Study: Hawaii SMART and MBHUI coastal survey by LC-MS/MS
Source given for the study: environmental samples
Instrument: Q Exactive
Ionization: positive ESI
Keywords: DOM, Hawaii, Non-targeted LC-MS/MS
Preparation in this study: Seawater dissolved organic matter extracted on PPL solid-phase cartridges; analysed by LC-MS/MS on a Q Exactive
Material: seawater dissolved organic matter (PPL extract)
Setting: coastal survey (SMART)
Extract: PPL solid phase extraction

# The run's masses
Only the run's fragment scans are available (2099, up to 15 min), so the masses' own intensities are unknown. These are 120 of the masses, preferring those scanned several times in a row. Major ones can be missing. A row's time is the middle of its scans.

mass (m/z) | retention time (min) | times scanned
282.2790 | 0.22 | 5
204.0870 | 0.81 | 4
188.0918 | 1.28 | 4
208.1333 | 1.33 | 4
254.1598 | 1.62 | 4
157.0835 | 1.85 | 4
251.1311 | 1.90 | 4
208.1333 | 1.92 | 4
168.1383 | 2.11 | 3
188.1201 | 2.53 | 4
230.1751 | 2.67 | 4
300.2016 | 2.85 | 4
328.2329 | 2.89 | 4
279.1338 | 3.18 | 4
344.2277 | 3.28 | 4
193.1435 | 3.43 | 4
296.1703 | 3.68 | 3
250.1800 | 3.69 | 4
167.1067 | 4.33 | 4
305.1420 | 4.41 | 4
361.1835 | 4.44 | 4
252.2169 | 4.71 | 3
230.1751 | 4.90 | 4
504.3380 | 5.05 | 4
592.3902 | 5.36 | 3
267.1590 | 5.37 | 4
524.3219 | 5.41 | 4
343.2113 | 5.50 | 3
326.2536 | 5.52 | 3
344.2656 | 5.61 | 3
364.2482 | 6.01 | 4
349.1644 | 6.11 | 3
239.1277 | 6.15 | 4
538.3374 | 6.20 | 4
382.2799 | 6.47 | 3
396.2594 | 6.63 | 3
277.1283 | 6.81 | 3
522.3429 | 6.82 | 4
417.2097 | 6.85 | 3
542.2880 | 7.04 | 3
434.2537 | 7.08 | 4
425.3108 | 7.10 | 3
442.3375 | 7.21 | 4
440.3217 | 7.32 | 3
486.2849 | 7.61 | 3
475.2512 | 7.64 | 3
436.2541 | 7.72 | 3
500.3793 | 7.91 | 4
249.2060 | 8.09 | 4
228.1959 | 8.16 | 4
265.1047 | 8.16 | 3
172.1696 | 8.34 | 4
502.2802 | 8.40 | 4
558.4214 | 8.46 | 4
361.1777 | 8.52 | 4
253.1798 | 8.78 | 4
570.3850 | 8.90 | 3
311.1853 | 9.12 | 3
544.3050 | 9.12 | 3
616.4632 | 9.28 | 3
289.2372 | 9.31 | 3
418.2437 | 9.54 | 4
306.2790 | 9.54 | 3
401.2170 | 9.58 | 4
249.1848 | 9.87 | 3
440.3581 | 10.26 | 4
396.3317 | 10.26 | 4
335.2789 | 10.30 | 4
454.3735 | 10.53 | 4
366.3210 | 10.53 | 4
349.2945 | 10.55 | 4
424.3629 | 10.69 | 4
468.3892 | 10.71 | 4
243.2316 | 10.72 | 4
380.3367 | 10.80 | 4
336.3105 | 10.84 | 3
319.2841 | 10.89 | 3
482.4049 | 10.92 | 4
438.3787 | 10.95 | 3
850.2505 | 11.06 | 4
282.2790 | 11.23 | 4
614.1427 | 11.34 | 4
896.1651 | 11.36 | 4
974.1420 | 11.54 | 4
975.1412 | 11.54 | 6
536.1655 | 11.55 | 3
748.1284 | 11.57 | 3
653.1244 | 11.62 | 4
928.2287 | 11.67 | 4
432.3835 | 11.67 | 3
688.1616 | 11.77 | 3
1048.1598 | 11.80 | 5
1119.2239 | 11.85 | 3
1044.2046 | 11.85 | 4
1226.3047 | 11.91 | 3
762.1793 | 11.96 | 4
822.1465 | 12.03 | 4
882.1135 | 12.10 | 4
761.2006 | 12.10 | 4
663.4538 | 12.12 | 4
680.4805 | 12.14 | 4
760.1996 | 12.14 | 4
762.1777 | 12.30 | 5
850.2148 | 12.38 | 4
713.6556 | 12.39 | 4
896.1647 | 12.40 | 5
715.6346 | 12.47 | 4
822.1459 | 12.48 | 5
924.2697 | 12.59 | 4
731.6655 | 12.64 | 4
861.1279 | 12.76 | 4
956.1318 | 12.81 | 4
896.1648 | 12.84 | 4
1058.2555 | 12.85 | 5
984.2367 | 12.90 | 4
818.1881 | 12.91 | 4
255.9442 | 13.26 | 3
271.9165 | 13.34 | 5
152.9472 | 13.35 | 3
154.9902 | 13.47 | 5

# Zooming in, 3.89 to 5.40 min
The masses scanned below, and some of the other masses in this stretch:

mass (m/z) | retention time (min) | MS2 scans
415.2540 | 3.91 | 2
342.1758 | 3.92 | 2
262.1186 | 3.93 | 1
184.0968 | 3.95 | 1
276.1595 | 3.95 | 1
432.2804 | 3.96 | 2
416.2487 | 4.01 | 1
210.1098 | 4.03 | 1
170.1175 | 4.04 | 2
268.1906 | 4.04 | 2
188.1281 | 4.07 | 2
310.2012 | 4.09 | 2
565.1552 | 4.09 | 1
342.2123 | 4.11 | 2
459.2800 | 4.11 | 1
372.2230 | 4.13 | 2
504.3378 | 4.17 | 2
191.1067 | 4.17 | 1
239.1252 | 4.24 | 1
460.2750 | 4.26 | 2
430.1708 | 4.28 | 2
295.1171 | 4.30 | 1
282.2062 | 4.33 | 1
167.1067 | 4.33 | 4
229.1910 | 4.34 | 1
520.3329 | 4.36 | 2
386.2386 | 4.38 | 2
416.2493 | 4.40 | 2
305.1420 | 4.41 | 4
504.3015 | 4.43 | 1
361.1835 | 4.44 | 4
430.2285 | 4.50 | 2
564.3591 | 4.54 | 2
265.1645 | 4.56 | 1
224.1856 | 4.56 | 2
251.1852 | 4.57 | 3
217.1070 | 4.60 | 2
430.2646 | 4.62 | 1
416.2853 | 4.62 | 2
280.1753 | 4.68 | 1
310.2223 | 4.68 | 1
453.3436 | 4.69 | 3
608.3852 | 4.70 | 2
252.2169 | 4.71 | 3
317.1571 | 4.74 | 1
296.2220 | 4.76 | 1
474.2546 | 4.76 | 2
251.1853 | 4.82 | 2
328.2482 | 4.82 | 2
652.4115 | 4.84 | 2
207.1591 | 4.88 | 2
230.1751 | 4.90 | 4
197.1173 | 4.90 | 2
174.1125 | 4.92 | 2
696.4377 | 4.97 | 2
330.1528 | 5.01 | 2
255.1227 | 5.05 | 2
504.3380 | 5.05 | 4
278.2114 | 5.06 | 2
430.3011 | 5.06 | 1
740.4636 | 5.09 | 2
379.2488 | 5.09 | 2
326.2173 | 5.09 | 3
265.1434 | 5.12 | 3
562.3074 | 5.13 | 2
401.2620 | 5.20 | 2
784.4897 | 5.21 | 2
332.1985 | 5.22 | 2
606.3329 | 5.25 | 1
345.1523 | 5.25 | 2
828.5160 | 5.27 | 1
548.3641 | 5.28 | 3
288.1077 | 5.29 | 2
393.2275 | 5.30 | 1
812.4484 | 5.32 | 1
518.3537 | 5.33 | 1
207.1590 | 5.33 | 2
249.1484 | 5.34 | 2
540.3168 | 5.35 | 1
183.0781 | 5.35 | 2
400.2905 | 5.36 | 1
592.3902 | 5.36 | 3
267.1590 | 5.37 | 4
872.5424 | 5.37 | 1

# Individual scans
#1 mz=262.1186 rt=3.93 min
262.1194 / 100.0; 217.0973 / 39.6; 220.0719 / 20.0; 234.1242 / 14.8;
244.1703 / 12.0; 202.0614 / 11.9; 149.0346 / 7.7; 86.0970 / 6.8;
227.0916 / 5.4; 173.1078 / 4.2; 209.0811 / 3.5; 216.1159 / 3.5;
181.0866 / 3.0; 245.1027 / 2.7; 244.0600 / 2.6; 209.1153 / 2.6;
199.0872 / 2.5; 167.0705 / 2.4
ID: C13H15N3O3, [M+H]+: Imazapyr or an isomer (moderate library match). CC(C)C1(C)N=C(c2ncccc2C(=O)O)NC1=O.
Annotated peaks:
  m/z 262.1194 precursor
  m/z 234.1242 C12H16N3O2+ (loss of CO)
  m/z 220.0719 C10H10N3O3+ (loss of C3H6)
  m/z 217.0973 C12H13N2O2+ (loss of CH3NO)
  m/z 202.0614 C10H8N3O2+ (loss of C3H8O)
  m/z 199.0872 C12H11N2O+ (loss of CH5NO2)
  m/z 173.1078 C11H13N2+ (loss of C2H3NO3)
  m/z 149.0346 C7H5N2O2+
  m/z 86.0970 C5H12N+

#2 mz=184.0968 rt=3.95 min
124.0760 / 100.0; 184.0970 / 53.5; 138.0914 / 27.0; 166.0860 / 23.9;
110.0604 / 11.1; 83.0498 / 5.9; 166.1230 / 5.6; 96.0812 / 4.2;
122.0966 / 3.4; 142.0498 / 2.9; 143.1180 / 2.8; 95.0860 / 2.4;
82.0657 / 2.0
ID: The ion is C9H14NO3+. (p = 1.00).
Annotated peaks:
  m/z 184.0970 precursor
  m/z 166.0860 C9H12NO2+ (loss of H2O)
  m/z 138.0914 C8H12NO+ (loss of CH2O2)
  m/z 124.0760 C7H10NO+ (loss of C2H4O2)
  m/z 110.0604 C6H8NO+ (loss of C3H6O2)
  m/z 96.0812 C6H10N+ (loss of C3H4O3)
  m/z 83.0498 C5H7O+

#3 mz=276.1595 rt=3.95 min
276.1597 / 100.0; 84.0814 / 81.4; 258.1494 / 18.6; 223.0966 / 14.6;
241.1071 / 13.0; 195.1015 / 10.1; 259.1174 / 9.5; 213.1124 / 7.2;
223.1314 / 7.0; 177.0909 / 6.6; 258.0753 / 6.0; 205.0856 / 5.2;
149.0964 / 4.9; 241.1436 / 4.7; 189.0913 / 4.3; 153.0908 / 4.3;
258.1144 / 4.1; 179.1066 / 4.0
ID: Ion C16H22NO3+, likely [M+H]+ of C16H21NO3; structure open. (p = 0.80).
Annotated peaks:
  m/z 276.1597 precursor
  m/z 258.1494 C16H20NO2+ (loss of H2O)
  m/z 205.0856 C12H13O3+ (loss of C4H9N)
  m/z 195.1015 C11H15O3+ (loss of C5H7N)
  m/z 189.0913 C12H13O2+ (loss of C4H9NO)
  m/z 179.1066 C11H15O2+ (loss of C5H7NO)
  m/z 177.0909 C11H13O2+ (loss of C5H9NO)
  m/z 153.0908 C9H13O2+
  m/z 149.0964 C10H13O+
  m/z 84.0814 C5H10N+

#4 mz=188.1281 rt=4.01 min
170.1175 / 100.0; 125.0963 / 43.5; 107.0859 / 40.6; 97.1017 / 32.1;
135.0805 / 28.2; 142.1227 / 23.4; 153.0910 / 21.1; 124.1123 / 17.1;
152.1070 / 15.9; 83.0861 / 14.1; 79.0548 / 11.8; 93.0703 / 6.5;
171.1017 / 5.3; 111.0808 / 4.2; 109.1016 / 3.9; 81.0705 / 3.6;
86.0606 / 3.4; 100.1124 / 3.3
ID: [M+H]+ of C9H17NO3; best candidate, uncertain: 9-amino-9-oxononanoic acid, NC(=O)CCCCCCCC(=O)O. (p = 0.53).
Annotated peaks:
  m/z 171.1017 C9H15O3+ (loss of NH3)
  m/z 170.1175 C9H16NO2+ (loss of H2O)
  m/z 153.0910 C9H13O2+ (loss of H2O + NH3)
  m/z 152.1070 C9H14NO+ (loss of 2 H2O)
  m/z 142.1227 C8H16NO+ (loss of CH2O2)
  m/z 135.0805 C9H11O+ (loss of 2 H2O + NH3)
  m/z 125.0963 C8H13O+ (loss of CH5NO2)
  m/z 124.1123 C8H14N+ (loss of CH2O2 + H2O)
  m/z 111.0808 C7H11O+ (loss of C2H7NO2)
  m/z 107.0859 C8H11+
  m/z 97.1017 C7H13+ (loss of C2H5NO3)
  m/z 93.0703 C7H9+
  m/z 83.0861 C6H11+
  m/z 79.0548 C6H7+
Ranked candidates for C9H17NO3 [M+H]+:
  9-amino-9-oxononanoic acid, NC(=O)CCCCCCCC(=O)O, p=53%
  8-amino-7-oxononanoic acid, CC(N)C(=O)CCCCCC(=O)O, p=7%
  8-amino-2-methyl-8-oxooctanoic acid, CC(CCCCCC(N)=O)C(=O)O, p=5%
  something else, p=35%

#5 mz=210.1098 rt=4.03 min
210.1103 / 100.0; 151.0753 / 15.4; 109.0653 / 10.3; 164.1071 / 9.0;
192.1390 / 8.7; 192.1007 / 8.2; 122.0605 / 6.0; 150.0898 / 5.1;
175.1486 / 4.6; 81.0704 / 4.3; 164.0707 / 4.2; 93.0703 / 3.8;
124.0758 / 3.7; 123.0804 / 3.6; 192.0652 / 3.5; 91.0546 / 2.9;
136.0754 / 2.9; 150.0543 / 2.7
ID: Elutes with scan 4, and together they fit one molecule, C9H17NO3, as [M+H]+ there and [M+Na]+ here. So this ion is probably C9H17NNaO3+.
Annotated peaks:
  m/z 210.1103 precursor
  m/z 192.1007 C9H15NNaO2+ (loss of H2O)
  m/z 151.0753 C9H11O2+
  m/z 150.0898 C7H13NNaO+ (loss of C2H4O2)
  m/z 136.0754 C8H10NO+
  m/z 124.0758 C7H10NO+
  m/z 123.0804 C8H11O+
  m/z 122.0605 C7H8NO+
  m/z 109.0653 C7H9O+
  m/z 93.0703 C7H9+
  m/z 91.0546 C7H7+
  m/z 81.0704 C6H9+

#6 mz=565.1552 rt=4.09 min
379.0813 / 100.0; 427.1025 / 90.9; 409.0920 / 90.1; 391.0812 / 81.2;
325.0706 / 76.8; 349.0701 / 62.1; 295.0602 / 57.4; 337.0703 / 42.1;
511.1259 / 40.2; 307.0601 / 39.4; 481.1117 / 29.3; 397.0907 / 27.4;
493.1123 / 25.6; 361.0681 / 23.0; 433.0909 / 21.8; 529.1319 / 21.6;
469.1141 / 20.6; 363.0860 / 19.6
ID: [M+H]+, C26H28O14, O=c1cc(-c2ccc(O)cc2)oc2c(C3OC(CO)C(O)C(O)C3O)c(O)c(C3OCC(O)C(O)C3O)c(O)c12, Isoschaftoside [level 2] The isomer Schaftoside (O=c1cc(-c2ccc(O)cc2)oc2c(C3OCC(O)C(O)C3O)c(O)c(C3OC(CO)C(O)C(O)C3O)c(O)c12) fits about as well.
Annotated peaks:
  m/z 511.1259 C26H23O11+ (loss of 3 H2O)
  m/z 469.1141 C24H21O10+
  m/z 427.1025 C22H19O9+
  m/z 325.0706 C18H13O6+
  m/z 307.0601 C18H11O5+
  m/z 295.0602 C17H11O5+

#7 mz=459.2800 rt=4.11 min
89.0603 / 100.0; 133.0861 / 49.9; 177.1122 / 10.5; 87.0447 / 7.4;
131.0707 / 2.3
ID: The ion is C20H43O11+. (p = 0.99).
Annotated peaks:
  m/z 177.1122 C8H17O4+
  m/z 133.0861 C6H13O3+
  m/z 89.0603 C4H9O2+
  m/z 87.0447 C4H7O2+

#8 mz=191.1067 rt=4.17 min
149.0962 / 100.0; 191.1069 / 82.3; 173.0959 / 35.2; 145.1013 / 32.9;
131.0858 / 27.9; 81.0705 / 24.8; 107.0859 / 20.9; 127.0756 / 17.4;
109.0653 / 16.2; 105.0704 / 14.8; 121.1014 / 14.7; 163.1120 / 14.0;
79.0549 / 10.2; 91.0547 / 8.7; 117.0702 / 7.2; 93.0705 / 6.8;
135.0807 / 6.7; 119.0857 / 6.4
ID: The ion is C12H15O2+. May be an in-source fragment. (p = 1.00).
Annotated peaks:
  m/z 191.1069 precursor
  m/z 173.0959 C12H13O+ (loss of H2O)
  m/z 163.1120 C11H15O+ (loss of CO)
  m/z 149.0962 C10H13O+ (loss of C2H2O)
  m/z 145.1013 C11H13+ (loss of CH2O2)
  m/z 135.0807 C9H11O+ (loss of C3H4O)
  m/z 131.0858 C10H11+ (loss of C2H4O2)
  m/z 127.0756 C7H11O2+ (loss of C5H4)
  m/z 121.1014 C9H13+ (loss of C3H2O2)
  m/z 119.0857 C9H11+ (loss of C3H4O2)
  m/z 117.0702 C9H9+ (loss of C3H6O2)
  m/z 109.0653 C7H9O+ (loss of C5H6O)
  m/z 107.0859 C8H11+ (loss of C4H4O2)
  m/z 105.0704 C8H9+ (loss of C4H6O2)
  m/z 93.0705 C7H9+ (loss of C5H6O2)
  m/z 91.0547 C7H7+
  m/z 81.0705 C6H9+
  m/z 79.0549 C6H7+

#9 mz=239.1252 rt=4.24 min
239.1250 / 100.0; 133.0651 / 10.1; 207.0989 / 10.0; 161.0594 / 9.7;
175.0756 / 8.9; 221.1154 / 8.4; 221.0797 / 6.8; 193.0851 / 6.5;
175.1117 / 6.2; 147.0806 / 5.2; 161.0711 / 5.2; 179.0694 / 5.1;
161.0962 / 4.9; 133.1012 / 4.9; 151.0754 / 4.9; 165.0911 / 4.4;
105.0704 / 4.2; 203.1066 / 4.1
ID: Ion C11H20NaO4+, likely [M+Na]+ of C11H20O4; structure open. (p = 0.94).
Annotated peaks:
  m/z 239.1250 precursor
  m/z 221.1154 C11H18NaO3+ (loss of H2O)
  m/z 207.0989 C10H16NaO3+ (loss of CH4O)
  m/z 165.0911 C10H13O2+
  m/z 161.0962 C11H13O+
  m/z 151.0754 C9H11O2+
  m/z 147.0806 C10H11O+
  m/z 133.1012 C10H13+
  m/z 133.0651 C9H9O+
  m/z 105.0704 C8H9+

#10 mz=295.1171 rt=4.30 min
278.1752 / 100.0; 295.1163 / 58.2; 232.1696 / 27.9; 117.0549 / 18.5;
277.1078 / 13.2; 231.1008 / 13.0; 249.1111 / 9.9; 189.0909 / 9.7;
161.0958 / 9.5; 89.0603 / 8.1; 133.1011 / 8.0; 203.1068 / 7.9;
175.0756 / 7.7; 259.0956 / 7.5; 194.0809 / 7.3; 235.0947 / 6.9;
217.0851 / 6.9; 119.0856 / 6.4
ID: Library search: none. No confident formula. Precursor loses H2O to 277.1078, CH2O2 + H2O to 231.1008. Fragments with one fitting formula: 133.1011 C10H13+, 119.0856 C9H11+, 117.0549 C5H9O3+, 89.0603 C4H9O2+.

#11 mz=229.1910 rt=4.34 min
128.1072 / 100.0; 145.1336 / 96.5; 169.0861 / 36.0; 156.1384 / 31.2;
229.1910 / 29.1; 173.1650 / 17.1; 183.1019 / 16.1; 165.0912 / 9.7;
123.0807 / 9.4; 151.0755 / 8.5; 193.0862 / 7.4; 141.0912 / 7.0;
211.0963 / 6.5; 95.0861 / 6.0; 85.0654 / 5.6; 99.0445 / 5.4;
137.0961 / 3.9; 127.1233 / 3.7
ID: Ion C12H25N2O2+, likely [M+H]+ of C12H24N2O2; structure open. (p = 0.97).
Annotated peaks:
  m/z 229.1910 precursor
  m/z 173.1650 C9H21N2O+ (loss of C3H4O)
  m/z 156.1384 C9H18NO+ (loss of C3H7NO)
  m/z 145.1336 C7H17N2O+ (loss of C5H8O)
  m/z 141.0912 C8H13O2+ (loss of C4H12N2)
  m/z 128.1072 C7H14NO+
  m/z 123.0807 C8H11O+
  m/z 99.0445 C5H7O2+
  m/z 95.0861 C7H11+
  m/z 85.0654 C5H9O+

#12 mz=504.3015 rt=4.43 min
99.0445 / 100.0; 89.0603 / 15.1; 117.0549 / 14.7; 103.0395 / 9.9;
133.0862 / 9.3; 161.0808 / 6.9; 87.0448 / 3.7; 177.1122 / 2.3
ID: Ion C21H46NO12+, likely [M+NH4]+ of C21H42O12; structure open. (p = 0.94). Likely class: Carboxylic acids and derivatives.
Annotated peaks:
  m/z 161.0808 C7H13O4+
  m/z 133.0862 C6H13O3+
  m/z 117.0549 C5H9O3+
  m/z 103.0395 C4H7O3+
  m/z 99.0445 C5H7O2+
  m/z 89.0603 C4H9O2+
Ranked candidates for C21H42O12 [M+NH4]+:
  O=C(O)CCOCCOCCOCCOCCOCCOCCOCCOCCOCCO, p=26%
  O=C(CCOCCOCCOCCOCCOCCOCCOCCOCCO)OCCO (in silico), p=7%
  something else, p=67%

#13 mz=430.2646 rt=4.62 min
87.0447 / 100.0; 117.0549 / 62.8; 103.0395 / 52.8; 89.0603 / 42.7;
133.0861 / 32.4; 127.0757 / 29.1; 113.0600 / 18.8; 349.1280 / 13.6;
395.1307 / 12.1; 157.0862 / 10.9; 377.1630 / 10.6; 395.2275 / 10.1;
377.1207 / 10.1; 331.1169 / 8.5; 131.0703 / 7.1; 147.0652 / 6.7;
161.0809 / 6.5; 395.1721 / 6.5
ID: Ion C18H40NO10+, likely [M+NH4]+ of C18H36O10; structure open. (p = 0.97).
Annotated peaks:
  m/z 395.2275 C18H35O9+ (loss of H2O + NH3)
  m/z 161.0809 C7H13O4+
  m/z 157.0862 C8H13O3+
  m/z 147.0652 C6H11O4+
  m/z 133.0861 C6H13O3+
  m/z 131.0703 C6H11O3+
  m/z 127.0757 C7H11O2+
  m/z 117.0549 C5H9O3+
  m/z 113.0600 C6H9O2+
  m/z 103.0395 C4H7O3+
  m/z 89.0603 C4H9O2+
  m/z 87.0447 C4H7O2+

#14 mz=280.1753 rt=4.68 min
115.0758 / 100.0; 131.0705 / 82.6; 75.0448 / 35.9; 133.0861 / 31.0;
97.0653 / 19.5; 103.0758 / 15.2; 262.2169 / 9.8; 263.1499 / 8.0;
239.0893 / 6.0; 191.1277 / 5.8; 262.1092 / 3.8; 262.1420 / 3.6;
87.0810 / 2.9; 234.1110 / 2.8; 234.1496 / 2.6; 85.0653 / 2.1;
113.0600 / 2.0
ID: Ion C12H26NO6+, likely [M+NH4]+ of C12H22O6; structure open. (p = 0.99).
Annotated peaks:
  m/z 263.1499 C12H23O6+ (loss of NH3)
  m/z 191.1277 C9H19O4+ (loss of C3H7NO2)
  m/z 133.0861 C6H13O3+
  m/z 131.0705 C6H11O3+
  m/z 115.0758 C6H11O2+
  m/z 103.0758 C5H11O2+
  m/z 97.0653 C6H9O+
  m/z 75.0448 C3H7O2+

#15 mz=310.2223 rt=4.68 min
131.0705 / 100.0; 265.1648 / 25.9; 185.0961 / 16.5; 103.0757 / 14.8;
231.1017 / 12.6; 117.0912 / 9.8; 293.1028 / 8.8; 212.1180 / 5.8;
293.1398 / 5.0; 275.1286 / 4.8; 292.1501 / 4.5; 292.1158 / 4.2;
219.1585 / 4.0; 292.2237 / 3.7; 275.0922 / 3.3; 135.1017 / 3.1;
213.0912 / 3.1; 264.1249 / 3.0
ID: The ion is C14H32NO6+. (p = 0.99).
Annotated peaks:
  m/z 265.1648 C12H25O6+ (loss of C2H7N)
  m/z 131.0705 C6H11O3+
  m/z 117.0912 C6H13O2+
  m/z 103.0757 C5H11O2+

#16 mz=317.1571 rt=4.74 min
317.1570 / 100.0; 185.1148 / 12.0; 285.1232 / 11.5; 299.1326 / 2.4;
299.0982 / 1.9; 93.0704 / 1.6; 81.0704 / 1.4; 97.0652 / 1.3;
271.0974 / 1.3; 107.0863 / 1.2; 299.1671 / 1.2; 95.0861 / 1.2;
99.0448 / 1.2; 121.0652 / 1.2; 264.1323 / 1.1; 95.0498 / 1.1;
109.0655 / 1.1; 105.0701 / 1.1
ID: The ion is C13H26NaO7+. Another ion of the same compound would help confirm this. (p = 0.93).
Annotated peaks:
  m/z 317.1570 precursor
  m/z 185.1148 C8H18NaO3+
  m/z 121.0652 C8H9O+
  m/z 109.0655 C7H9O+
  m/z 107.0863 C8H11+
  m/z 105.0701 C8H9+
  m/z 99.0448 C5H7O2+
  m/z 97.0652 C6H9O+
  m/z 95.0861 C7H11+
  m/z 95.0498 C6H7O+
  m/z 93.0704 C7H9+
  m/z 81.0704 C6H9+

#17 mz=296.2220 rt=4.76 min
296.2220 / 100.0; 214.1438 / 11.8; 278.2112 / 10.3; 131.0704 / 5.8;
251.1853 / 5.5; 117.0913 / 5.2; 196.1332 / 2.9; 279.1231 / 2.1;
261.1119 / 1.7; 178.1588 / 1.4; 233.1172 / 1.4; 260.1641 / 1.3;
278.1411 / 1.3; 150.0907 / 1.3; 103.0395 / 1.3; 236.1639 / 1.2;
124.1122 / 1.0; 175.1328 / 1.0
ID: The ion is C17H30NO3+. (p = 0.99).
Annotated peaks:
  m/z 296.2220 precursor
  m/z 278.2112 C17H28NO2+ (loss of H2O)
  m/z 214.1438 C11H20NO3+ (loss of C6H10)
  m/z 196.1332 C11H18NO2+
  m/z 178.1588 C12H20N+
  m/z 175.1328 C9H19O3+
  m/z 150.0907 C9H12NO+
  m/z 131.0704 C6H11O3+
  m/z 124.1122 C8H14N+
  m/z 117.0913 C6H13O2+
  m/z 103.0395 C4H7O3+

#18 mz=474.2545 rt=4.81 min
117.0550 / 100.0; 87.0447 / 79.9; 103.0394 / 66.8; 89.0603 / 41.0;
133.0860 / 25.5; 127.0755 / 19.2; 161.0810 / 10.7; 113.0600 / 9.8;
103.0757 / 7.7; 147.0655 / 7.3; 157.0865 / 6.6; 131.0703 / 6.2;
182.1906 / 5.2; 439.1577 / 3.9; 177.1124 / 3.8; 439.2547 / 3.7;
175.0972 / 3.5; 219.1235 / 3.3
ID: Ion C19H40NO12+, likely [M+NH4]+ of C19H36O12; structure open. (p = 0.92).
Annotated peaks:
  m/z 182.1906 C12H24N+
  m/z 161.0810 C7H13O4+
  m/z 157.0865 C8H13O3+
  m/z 147.0655 C6H11O4+
  m/z 133.0860 C6H13O3+
  m/z 131.0703 C6H11O3+
  m/z 127.0755 C7H11O2+
  m/z 117.0550 C5H9O3+
  m/z 113.0600 C6H9O2+
  m/z 103.0757 C5H11O2+
  m/z 103.0394 C4H7O3+
  m/z 89.0603 C4H9O2+
  m/z 87.0447 C4H7O2+
Ranked candidates for C19H36O12 [M+NH4]+:
  COC(=O)COCCOCCOCCOCCOCCOCCOCCOCC(=O)O, p=46%
  something else, p=54%

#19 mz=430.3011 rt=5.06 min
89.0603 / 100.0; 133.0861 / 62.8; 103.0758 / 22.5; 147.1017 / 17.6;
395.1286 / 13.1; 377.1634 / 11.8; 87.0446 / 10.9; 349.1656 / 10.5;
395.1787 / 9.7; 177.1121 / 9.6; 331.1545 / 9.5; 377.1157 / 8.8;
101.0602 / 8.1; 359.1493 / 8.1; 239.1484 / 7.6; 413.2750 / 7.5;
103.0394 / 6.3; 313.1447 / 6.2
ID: Ion C19H44NO9+, likely [M+NH4]+ of C19H40O9; structure open. (p = 0.96).
Annotated peaks:
  m/z 413.2750 C19H41O9+ (loss of NH3)
  m/z 177.1121 C8H17O4+
  m/z 147.1017 C7H15O3+
  m/z 133.0861 C6H13O3+
  m/z 103.0758 C5H11O2+
  m/z 103.0394 C4H7O3+
  m/z 101.0602 C5H9O2+
  m/z 89.0603 C4H9O2+
  m/z 87.0446 C4H7O2+

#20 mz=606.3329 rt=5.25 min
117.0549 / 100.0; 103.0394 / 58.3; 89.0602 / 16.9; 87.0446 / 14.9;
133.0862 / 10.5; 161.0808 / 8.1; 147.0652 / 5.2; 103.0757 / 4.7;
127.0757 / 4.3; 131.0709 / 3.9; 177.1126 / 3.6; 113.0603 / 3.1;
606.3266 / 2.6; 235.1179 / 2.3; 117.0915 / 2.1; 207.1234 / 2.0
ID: Likely COC(=O)COCCOCCOCCOCCOCCOCCOCCOCCOCCOCCOCC(=O)O (C25H48O15, [M+NH4]+). (p = 0.71).
Annotated peaks:
  m/z 161.0808 C7H13O4+ (piece *CCOCCOCC(=O)OC)
  m/z 147.0652 C6H11O4+
  m/z 133.0862 C6H13O3+
  m/z 127.0757 C7H11O2+
  m/z 117.0549 C5H9O3+ (piece *CCOCC(=O)OC)
  m/z 103.0757 C5H11O2+
  m/z 103.0394 C4H7O3+
  m/z 89.0602 C4H9O2+
  m/z 87.0446 C4H7O2+
Ranked candidates for C25H48O15 [M+NH4]+:
  COC(=O)COCCOCCOCCOCCOCCOCCOCCOCCOCCOCCOCC(=O)O, p=71%
  something else, p=29%

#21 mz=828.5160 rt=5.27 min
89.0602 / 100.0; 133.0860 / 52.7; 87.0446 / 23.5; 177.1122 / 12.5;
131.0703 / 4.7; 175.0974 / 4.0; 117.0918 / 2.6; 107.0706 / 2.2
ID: Likely OCCOCCOCCOCCOCCOCCOCCOCCOCCOCCOCCOCCOCCOCCOCCOCCOCCOCCO (C36H74O19, [M+NH4]+). (p = 0.70).
Annotated peaks:
  m/z 177.1122 C8H17O4+ (piece *CCOCCOCCOCCO)
  m/z 133.0860 C6H13O3+ (piece *CCOCCOCCO)
  m/z 131.0703 C6H11O3+
  m/z 89.0602 C4H9O2+ (piece *CCOCCO)
  m/z 87.0446 C4H7O2+
Ranked candidates for C36H74O19 [M+NH4]+:
  OCCOCCOCCOCCOCCOCCOCCOCCOCCOCCOCCOCCOCCOCCOCCOCCOCCOCCO, p=70%
  something else, p=30%

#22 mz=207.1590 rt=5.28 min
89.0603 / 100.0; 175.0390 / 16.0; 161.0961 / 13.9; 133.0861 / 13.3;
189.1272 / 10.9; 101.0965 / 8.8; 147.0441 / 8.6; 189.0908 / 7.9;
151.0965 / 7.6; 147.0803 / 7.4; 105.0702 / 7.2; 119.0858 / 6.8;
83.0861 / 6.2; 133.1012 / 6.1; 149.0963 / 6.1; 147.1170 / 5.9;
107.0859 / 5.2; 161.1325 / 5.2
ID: Tentatively Triethylene glycol monobutyl ether, CCCCOCCOCCOCCO or a related isomer (C10H22O4, [M+H]+). (p = 0.62).
Annotated peaks:
  m/z 151.0965 C6H15O4+ (loss of C4H8)
  m/z 133.0861 C6H13O3+ (loss of C4H10O)
  m/z 119.0858 C9H11+
  m/z 107.0859 C8H11+
  m/z 105.0702 C8H9+
  m/z 101.0965 C6H13O+
  m/z 89.0603 C4H9O2+
  m/z 83.0861 C6H11+

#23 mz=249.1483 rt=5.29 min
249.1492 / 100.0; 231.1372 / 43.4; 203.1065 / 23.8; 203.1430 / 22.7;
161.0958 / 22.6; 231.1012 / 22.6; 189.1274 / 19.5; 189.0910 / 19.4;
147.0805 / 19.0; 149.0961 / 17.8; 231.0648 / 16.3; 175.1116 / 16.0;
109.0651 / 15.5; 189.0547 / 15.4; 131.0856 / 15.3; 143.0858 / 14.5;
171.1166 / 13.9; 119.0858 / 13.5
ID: Ion C15H21O3+, likely [M+H]+ of C15H20O3; structure open. (p = 0.98).
Annotated peaks:
  m/z 249.1492 precursor
  m/z 203.1430 C14H19O+ (loss of CH2O2)
  m/z 203.1065 C13H15O2+ (loss of C2H6O)
  m/z 189.1274 C13H17O+ (loss of C2H4O2)
  m/z 189.0910 C12H13O2+ (loss of C3H8O)
  m/z 175.1116 C12H15O+ (loss of C3H6O2)
  m/z 171.1166 C13H15+ (loss of C2H6O3)
  m/z 161.0958 C11H13O+ (loss of C4H8O2)
  m/z 149.0961 C10H13O+
  m/z 147.0805 C10H11O+
  m/z 143.0858 C11H11+
  m/z 131.0856 C10H11+
  m/z 119.0858 C9H11+
  m/z 109.0651 C7H9O+
Ranked candidates for C15H20O3 [M+H]+:
  parthenolide, C=C1C(=O)OC2C1CCC(C)=CCCC1(C)OC21, p=6%
  CC1=C2CC3OC3(C)C2CC2C(C1)OC(=O)C2C, p=4%
  something else, p=90%

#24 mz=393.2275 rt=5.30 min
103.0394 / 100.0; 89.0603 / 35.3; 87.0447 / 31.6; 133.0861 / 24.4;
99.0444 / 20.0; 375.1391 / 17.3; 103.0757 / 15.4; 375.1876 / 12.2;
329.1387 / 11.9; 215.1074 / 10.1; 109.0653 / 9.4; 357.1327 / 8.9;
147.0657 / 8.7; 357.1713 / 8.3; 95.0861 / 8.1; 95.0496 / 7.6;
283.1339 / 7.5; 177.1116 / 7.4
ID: [2M+H]+ of C11H16O3; best candidate, uncertain: Loliolide, CC1(C)CC(O)CC2(C)OC(=O)C=C12. Another ion of the same compound would help confirm this. (p = 0.60).
Annotated peaks:
  m/z 215.1074 C14H15O2+
  m/z 147.0657 C6H11O4+
  m/z 109.0653 C7H9O+
  m/z 103.0757 C5H11O2+
  m/z 103.0394 C4H7O3+
  m/z 99.0444 C5H7O2+
  m/z 95.0861 C7H11+
  m/z 95.0496 C6H7O+
  m/z 87.0447 C4H7O2+

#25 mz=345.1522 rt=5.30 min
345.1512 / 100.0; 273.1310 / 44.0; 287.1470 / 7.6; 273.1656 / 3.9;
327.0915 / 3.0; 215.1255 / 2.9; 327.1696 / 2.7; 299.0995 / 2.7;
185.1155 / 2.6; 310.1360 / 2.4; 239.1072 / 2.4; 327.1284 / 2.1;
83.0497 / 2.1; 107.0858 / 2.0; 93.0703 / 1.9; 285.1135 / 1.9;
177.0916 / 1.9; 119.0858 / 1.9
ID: Best ion formula, uncertain: C14H26NaO8+. (p = 0.53).
Annotated peaks:
  m/z 345.1512 precursor
  m/z 287.1470 C12H24NaO6+ (loss of C2H2O2)
  m/z 273.1310 C11H22NaO6+ (loss of C3H4O2)
  m/z 215.1255 C9H20NaO4+
  m/z 185.1155 C8H18NaO3+
  m/z 177.0916 C11H13O2+
  m/z 119.0858 C9H11+
  m/z 107.0858 C8H11+
  m/z 93.0703 C7H9+
  m/z 83.0497 C5H7O+

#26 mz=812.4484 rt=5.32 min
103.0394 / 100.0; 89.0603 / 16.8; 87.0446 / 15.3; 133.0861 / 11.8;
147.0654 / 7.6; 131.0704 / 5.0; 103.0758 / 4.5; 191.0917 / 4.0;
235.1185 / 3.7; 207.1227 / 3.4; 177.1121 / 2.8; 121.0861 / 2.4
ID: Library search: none. No confident formula. Fragments with one fitting formula: 147.0654 C6H11O4+, 133.0861 C6H13O3+, 103.0394 C4H7O3+, 89.0603 C4H9O2+, 87.0446 C4H7O2+. Often a marker: 89.0603 (polyethylene glycol unit); isomers are possible.

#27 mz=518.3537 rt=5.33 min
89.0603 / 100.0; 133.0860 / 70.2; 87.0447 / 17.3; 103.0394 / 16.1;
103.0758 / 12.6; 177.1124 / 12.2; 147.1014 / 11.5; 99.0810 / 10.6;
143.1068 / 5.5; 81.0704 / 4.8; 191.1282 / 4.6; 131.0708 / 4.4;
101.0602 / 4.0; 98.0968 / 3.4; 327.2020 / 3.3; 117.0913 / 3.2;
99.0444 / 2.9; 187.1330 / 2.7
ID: Ion C23H52NO11+, likely [M+NH4]+ of C23H48O11; structure open. (p = 0.94).
Annotated peaks:
  m/z 191.1282 C9H19O4+
  m/z 177.1124 C8H17O4+
  m/z 147.1014 C7H15O3+
  m/z 143.1068 C8H15O2+
  m/z 133.0860 C6H13O3+
  m/z 131.0708 C6H11O3+
  m/z 103.0758 C5H11O2+
  m/z 103.0394 C4H7O3+
  m/z 101.0602 C5H9O2+
  m/z 99.0810 C6H11O+
  m/z 89.0603 C4H9O2+
  m/z 87.0447 C4H7O2+
  m/z 81.0704 C6H9+

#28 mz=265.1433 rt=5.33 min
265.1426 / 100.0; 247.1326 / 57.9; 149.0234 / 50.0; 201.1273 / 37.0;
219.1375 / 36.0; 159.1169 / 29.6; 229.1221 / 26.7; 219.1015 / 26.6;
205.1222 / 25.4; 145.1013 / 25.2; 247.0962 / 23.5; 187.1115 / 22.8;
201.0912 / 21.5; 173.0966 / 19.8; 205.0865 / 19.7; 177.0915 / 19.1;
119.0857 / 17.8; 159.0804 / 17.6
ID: Ion C15H21O4+, likely [M+H]+ of C15H20O4; structure open. (p = 0.73).
Annotated peaks:
  m/z 265.1426 precursor
  m/z 247.1326 C15H19O3+ (loss of H2O)
  m/z 229.1221 C15H17O2+ (loss of 2 H2O)
  m/z 219.1015 C13H15O3+ (loss of C2H6O)
  m/z 205.1222 C13H17O2+ (loss of C2H4O2)
  m/z 205.0865 C12H13O3+ (loss of C3H8O)
  m/z 201.1273 C14H17O+ (loss of CH2O2 + H2O)
  m/z 201.0912 C13H13O2+
  m/z 187.1115 C13H15O+ (loss of C2H6O3)
  m/z 177.0915 C11H13O2+ (loss of C4H8O2)
  m/z 173.0966 C12H13O+ (loss of C3H8O3)
  m/z 159.1169 C12H15+
  m/z 159.0804 C11H11O+
  m/z 149.0234 C8H5O3+
  m/z 145.1013 C11H13+
  m/z 119.0857 C9H11+

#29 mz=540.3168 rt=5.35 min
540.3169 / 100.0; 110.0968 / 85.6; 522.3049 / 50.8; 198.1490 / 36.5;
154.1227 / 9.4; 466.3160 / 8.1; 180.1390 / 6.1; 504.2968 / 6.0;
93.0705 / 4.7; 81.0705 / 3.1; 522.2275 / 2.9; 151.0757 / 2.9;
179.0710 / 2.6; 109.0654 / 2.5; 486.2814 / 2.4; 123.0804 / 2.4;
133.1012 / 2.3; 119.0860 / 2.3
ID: Ion C27H41F3N5O3+; neutral C27H40F3N5O3, RDBE 9; structure open.
Annotated peaks:
  m/z 540.3169 precursor
  m/z 522.3049 C27H39F3N5O2+ (loss of H2O)
  m/z 504.2968 C27H37F3N5O+ (loss of 2 H2O)
  m/z 466.3160 C25H39F3N5+ (loss of C2H2O3)
  m/z 198.1490 C11H20NO2+
  m/z 154.1227 C9H16NO+
  m/z 110.0968 C7H12N+

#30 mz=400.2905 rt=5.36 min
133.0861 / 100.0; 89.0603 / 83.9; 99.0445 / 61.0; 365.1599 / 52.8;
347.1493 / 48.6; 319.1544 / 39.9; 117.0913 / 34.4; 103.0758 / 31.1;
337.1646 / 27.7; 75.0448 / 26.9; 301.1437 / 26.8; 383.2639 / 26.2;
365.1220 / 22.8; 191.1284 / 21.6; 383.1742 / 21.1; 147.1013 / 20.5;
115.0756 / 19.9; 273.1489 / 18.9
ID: Ion C18H42NO8+, likely [M+NH4]+ of C18H38O8; structure open. (p = 0.85).
Annotated peaks:
  m/z 383.2639 C18H39O8+ (loss of NH3)
  m/z 191.1284 C9H19O4+
  m/z 147.1013 C7H15O3+
  m/z 133.0861 C6H13O3+
  m/z 117.0913 C6H13O2+
  m/z 115.0756 C6H11O2+
  m/z 103.0758 C5H11O2+
  m/z 99.0445 C5H7O2+
  m/z 89.0603 C4H9O2+
  m/z 75.0448 C3H7O2+

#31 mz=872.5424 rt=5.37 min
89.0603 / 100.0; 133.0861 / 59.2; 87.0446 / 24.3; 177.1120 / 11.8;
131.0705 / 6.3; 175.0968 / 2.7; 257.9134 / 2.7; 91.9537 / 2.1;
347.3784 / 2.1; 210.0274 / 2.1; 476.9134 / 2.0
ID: Likely OCCOCCOCCOCCOCCOCCOCCOCCOCCOCCOCCOCCOCCOCCOCCOCCOCCOCCOCCO (C38H78O20, [M+NH4]+). (p = 0.73). Likely class: Organooxygen compounds.
Annotated peaks:
  m/z 177.1120 C8H17O4+ (piece *CCOCCOCCOCCO)
  m/z 133.0861 C6H13O3+ (piece *CCOCCOCCO)
  m/z 131.0705 C6H11O3+
  m/z 89.0603 C4H9O2+ (piece *CCOCCO)
  m/z 87.0446 C4H7O2+
Ranked candidates for C38H78O20 [M+NH4]+:
  OCCOCCOCCOCCOCCOCCOCCOCCOCCOCCOCCOCCOCCOCCOCCOCCOCCOCCOCCO, p=73%
  something else, p=27%

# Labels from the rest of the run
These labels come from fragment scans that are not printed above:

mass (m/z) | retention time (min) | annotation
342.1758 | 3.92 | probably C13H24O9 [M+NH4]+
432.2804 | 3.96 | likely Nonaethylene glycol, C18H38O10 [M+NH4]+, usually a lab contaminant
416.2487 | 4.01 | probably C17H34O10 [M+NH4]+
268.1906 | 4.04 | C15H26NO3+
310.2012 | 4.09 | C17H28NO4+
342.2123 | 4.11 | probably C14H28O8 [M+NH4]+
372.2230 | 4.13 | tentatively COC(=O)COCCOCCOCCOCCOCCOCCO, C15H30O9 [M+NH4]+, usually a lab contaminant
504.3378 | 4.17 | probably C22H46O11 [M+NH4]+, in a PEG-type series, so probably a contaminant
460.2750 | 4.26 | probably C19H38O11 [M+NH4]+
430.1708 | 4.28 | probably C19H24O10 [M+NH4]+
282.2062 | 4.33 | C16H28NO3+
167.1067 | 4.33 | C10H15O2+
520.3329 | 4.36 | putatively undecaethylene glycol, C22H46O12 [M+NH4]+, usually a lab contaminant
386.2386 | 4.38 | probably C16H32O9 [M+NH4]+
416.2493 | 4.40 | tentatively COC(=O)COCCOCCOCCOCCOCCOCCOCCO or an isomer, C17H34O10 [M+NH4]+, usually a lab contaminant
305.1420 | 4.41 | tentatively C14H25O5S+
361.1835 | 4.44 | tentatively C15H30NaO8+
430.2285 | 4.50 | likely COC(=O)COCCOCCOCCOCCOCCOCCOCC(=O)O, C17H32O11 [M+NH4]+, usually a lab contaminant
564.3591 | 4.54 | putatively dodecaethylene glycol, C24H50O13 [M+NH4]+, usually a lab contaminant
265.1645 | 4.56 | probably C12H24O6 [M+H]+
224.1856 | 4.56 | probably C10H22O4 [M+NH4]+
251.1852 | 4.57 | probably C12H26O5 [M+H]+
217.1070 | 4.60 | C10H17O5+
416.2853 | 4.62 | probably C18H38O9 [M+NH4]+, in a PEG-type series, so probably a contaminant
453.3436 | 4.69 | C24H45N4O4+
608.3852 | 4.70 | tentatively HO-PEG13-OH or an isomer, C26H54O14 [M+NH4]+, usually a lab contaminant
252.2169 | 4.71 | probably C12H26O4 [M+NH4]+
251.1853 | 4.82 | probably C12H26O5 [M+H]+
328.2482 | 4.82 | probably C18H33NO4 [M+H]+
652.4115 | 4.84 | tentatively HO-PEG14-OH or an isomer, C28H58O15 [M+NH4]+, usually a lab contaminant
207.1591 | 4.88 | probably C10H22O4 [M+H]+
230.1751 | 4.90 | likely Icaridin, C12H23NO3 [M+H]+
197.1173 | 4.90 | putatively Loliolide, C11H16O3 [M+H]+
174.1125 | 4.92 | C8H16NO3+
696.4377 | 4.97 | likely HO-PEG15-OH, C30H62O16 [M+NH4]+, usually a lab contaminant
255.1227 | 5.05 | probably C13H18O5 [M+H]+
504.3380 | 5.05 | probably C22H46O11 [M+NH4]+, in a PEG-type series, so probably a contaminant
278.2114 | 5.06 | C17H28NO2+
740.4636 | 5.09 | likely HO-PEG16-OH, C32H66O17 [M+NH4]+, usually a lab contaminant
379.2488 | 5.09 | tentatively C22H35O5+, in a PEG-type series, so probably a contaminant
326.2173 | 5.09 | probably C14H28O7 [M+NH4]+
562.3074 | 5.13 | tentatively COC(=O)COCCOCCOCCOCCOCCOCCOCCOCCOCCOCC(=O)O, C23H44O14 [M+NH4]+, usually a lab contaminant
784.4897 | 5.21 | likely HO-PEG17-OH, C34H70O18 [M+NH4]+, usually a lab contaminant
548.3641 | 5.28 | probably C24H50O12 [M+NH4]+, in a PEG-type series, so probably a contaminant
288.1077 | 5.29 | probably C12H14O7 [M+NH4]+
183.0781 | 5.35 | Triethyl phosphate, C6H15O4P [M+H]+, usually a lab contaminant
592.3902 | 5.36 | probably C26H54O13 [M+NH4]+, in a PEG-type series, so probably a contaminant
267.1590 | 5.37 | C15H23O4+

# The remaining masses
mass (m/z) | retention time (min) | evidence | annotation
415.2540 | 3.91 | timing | probably [M+H]+ of the molecule that gives 432.2804 (likely Nonaethylene glycol), usually a lab contaminant
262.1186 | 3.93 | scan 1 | tentatively Imazapyr or an isomer, C13H15N3O3 [M+H]+
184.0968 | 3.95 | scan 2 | C9H14NO3+
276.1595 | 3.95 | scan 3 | probably C16H21NO3 [M+H]+
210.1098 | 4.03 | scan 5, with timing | probably [M+Na]+ of the molecule that gives 188.1281 (tentatively 9-amino-9-oxononanoic acid)
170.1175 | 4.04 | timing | probably [M+H-H2O]+ of the molecule that gives 188.1281 (tentatively 9-amino-9-oxononanoic acid)
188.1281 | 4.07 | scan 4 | tentatively 9-amino-9-oxononanoic acid, C9H17NO3 [M+H]+
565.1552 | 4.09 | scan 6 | putatively Isoschaftoside or an isomer, C26H28O14 [M+H]+
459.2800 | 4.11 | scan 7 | C20H43O11+, in a PEG-type series, so probably a contaminant
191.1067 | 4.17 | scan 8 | C12H15O2+
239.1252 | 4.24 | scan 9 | probably C11H20O4 [M+Na]+
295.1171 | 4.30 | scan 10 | not assigned
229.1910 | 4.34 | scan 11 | probably C12H24N2O2 [M+H]+
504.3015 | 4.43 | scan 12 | probably C21H42O12 [M+NH4]+
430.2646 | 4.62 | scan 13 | probably C18H36O10 [M+NH4]+
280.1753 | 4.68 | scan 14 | probably C12H22O6 [M+NH4]+
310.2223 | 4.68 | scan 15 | C14H32NO6+
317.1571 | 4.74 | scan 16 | probably C13H26NaO7+
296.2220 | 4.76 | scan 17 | C17H30NO3+
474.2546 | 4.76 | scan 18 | probably C19H36O12 [M+NH4]+, in a PEG-type series, so probably a contaminant
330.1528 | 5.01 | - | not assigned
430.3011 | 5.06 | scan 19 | probably C19H40O9 [M+NH4]+
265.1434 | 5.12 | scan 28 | probably C15H20O4 [M+H]+
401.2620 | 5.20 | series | likely an ethoxylated polymer, in a series with steps of C2H4O
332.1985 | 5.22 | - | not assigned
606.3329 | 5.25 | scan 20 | likely COC(=O)COCCOCCOCCOCCOCCOCCOCCOCCOCCOCCOCC(=O)O, C25H48O15 [M+NH4]+, usually a lab contaminant
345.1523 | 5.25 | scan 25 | tentatively C14H26NaO8+
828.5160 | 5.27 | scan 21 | likely OCCOCCOCCOCCOCCOCCOCCOCCOCCOCCOCCOCCOCCOCCOCCOCCOCCOCCO, C36H74O19 [M+NH4]+, usually a lab contaminant
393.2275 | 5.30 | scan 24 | tentatively Loliolide, C11H16O3 [2M+H]+
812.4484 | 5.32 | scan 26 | not assigned
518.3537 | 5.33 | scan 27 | probably C23H48O11 [M+NH4]+
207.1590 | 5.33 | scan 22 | tentatively Triethylene glycol monobutyl ether or an isomer, C10H22O4 [M+H]+, usually a lab contaminant
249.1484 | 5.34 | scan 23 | probably C15H20O3 [M+H]+
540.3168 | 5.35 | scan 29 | C27H41F3N5O3+
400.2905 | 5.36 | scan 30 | probably C18H38O8 [M+NH4]+
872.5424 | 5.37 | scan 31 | likely OCCOCCOCCOCCOCCOCCOCCOCCOCCOCCOCCOCCOCCOCCOCCOCCOCCOCCOCCO, C38H78O20 [M+NH4]+, usually a lab contaminant

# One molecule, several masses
- At 3.96 min, 2 masses probably come from one molecule, likely Nonaethylene glycol (C18H38O10), usually a lab contaminant: 432.2804 [M+NH4]+ and 415.2540 [M+H]+.
- At 4.07 min, 3 masses probably come from one molecule, tentatively 9-amino-9-oxononanoic acid (C9H17NO3): 188.1281 [M+H]+, 210.1098 [M+Na]+ and 170.1175 [M+H-H2O]+.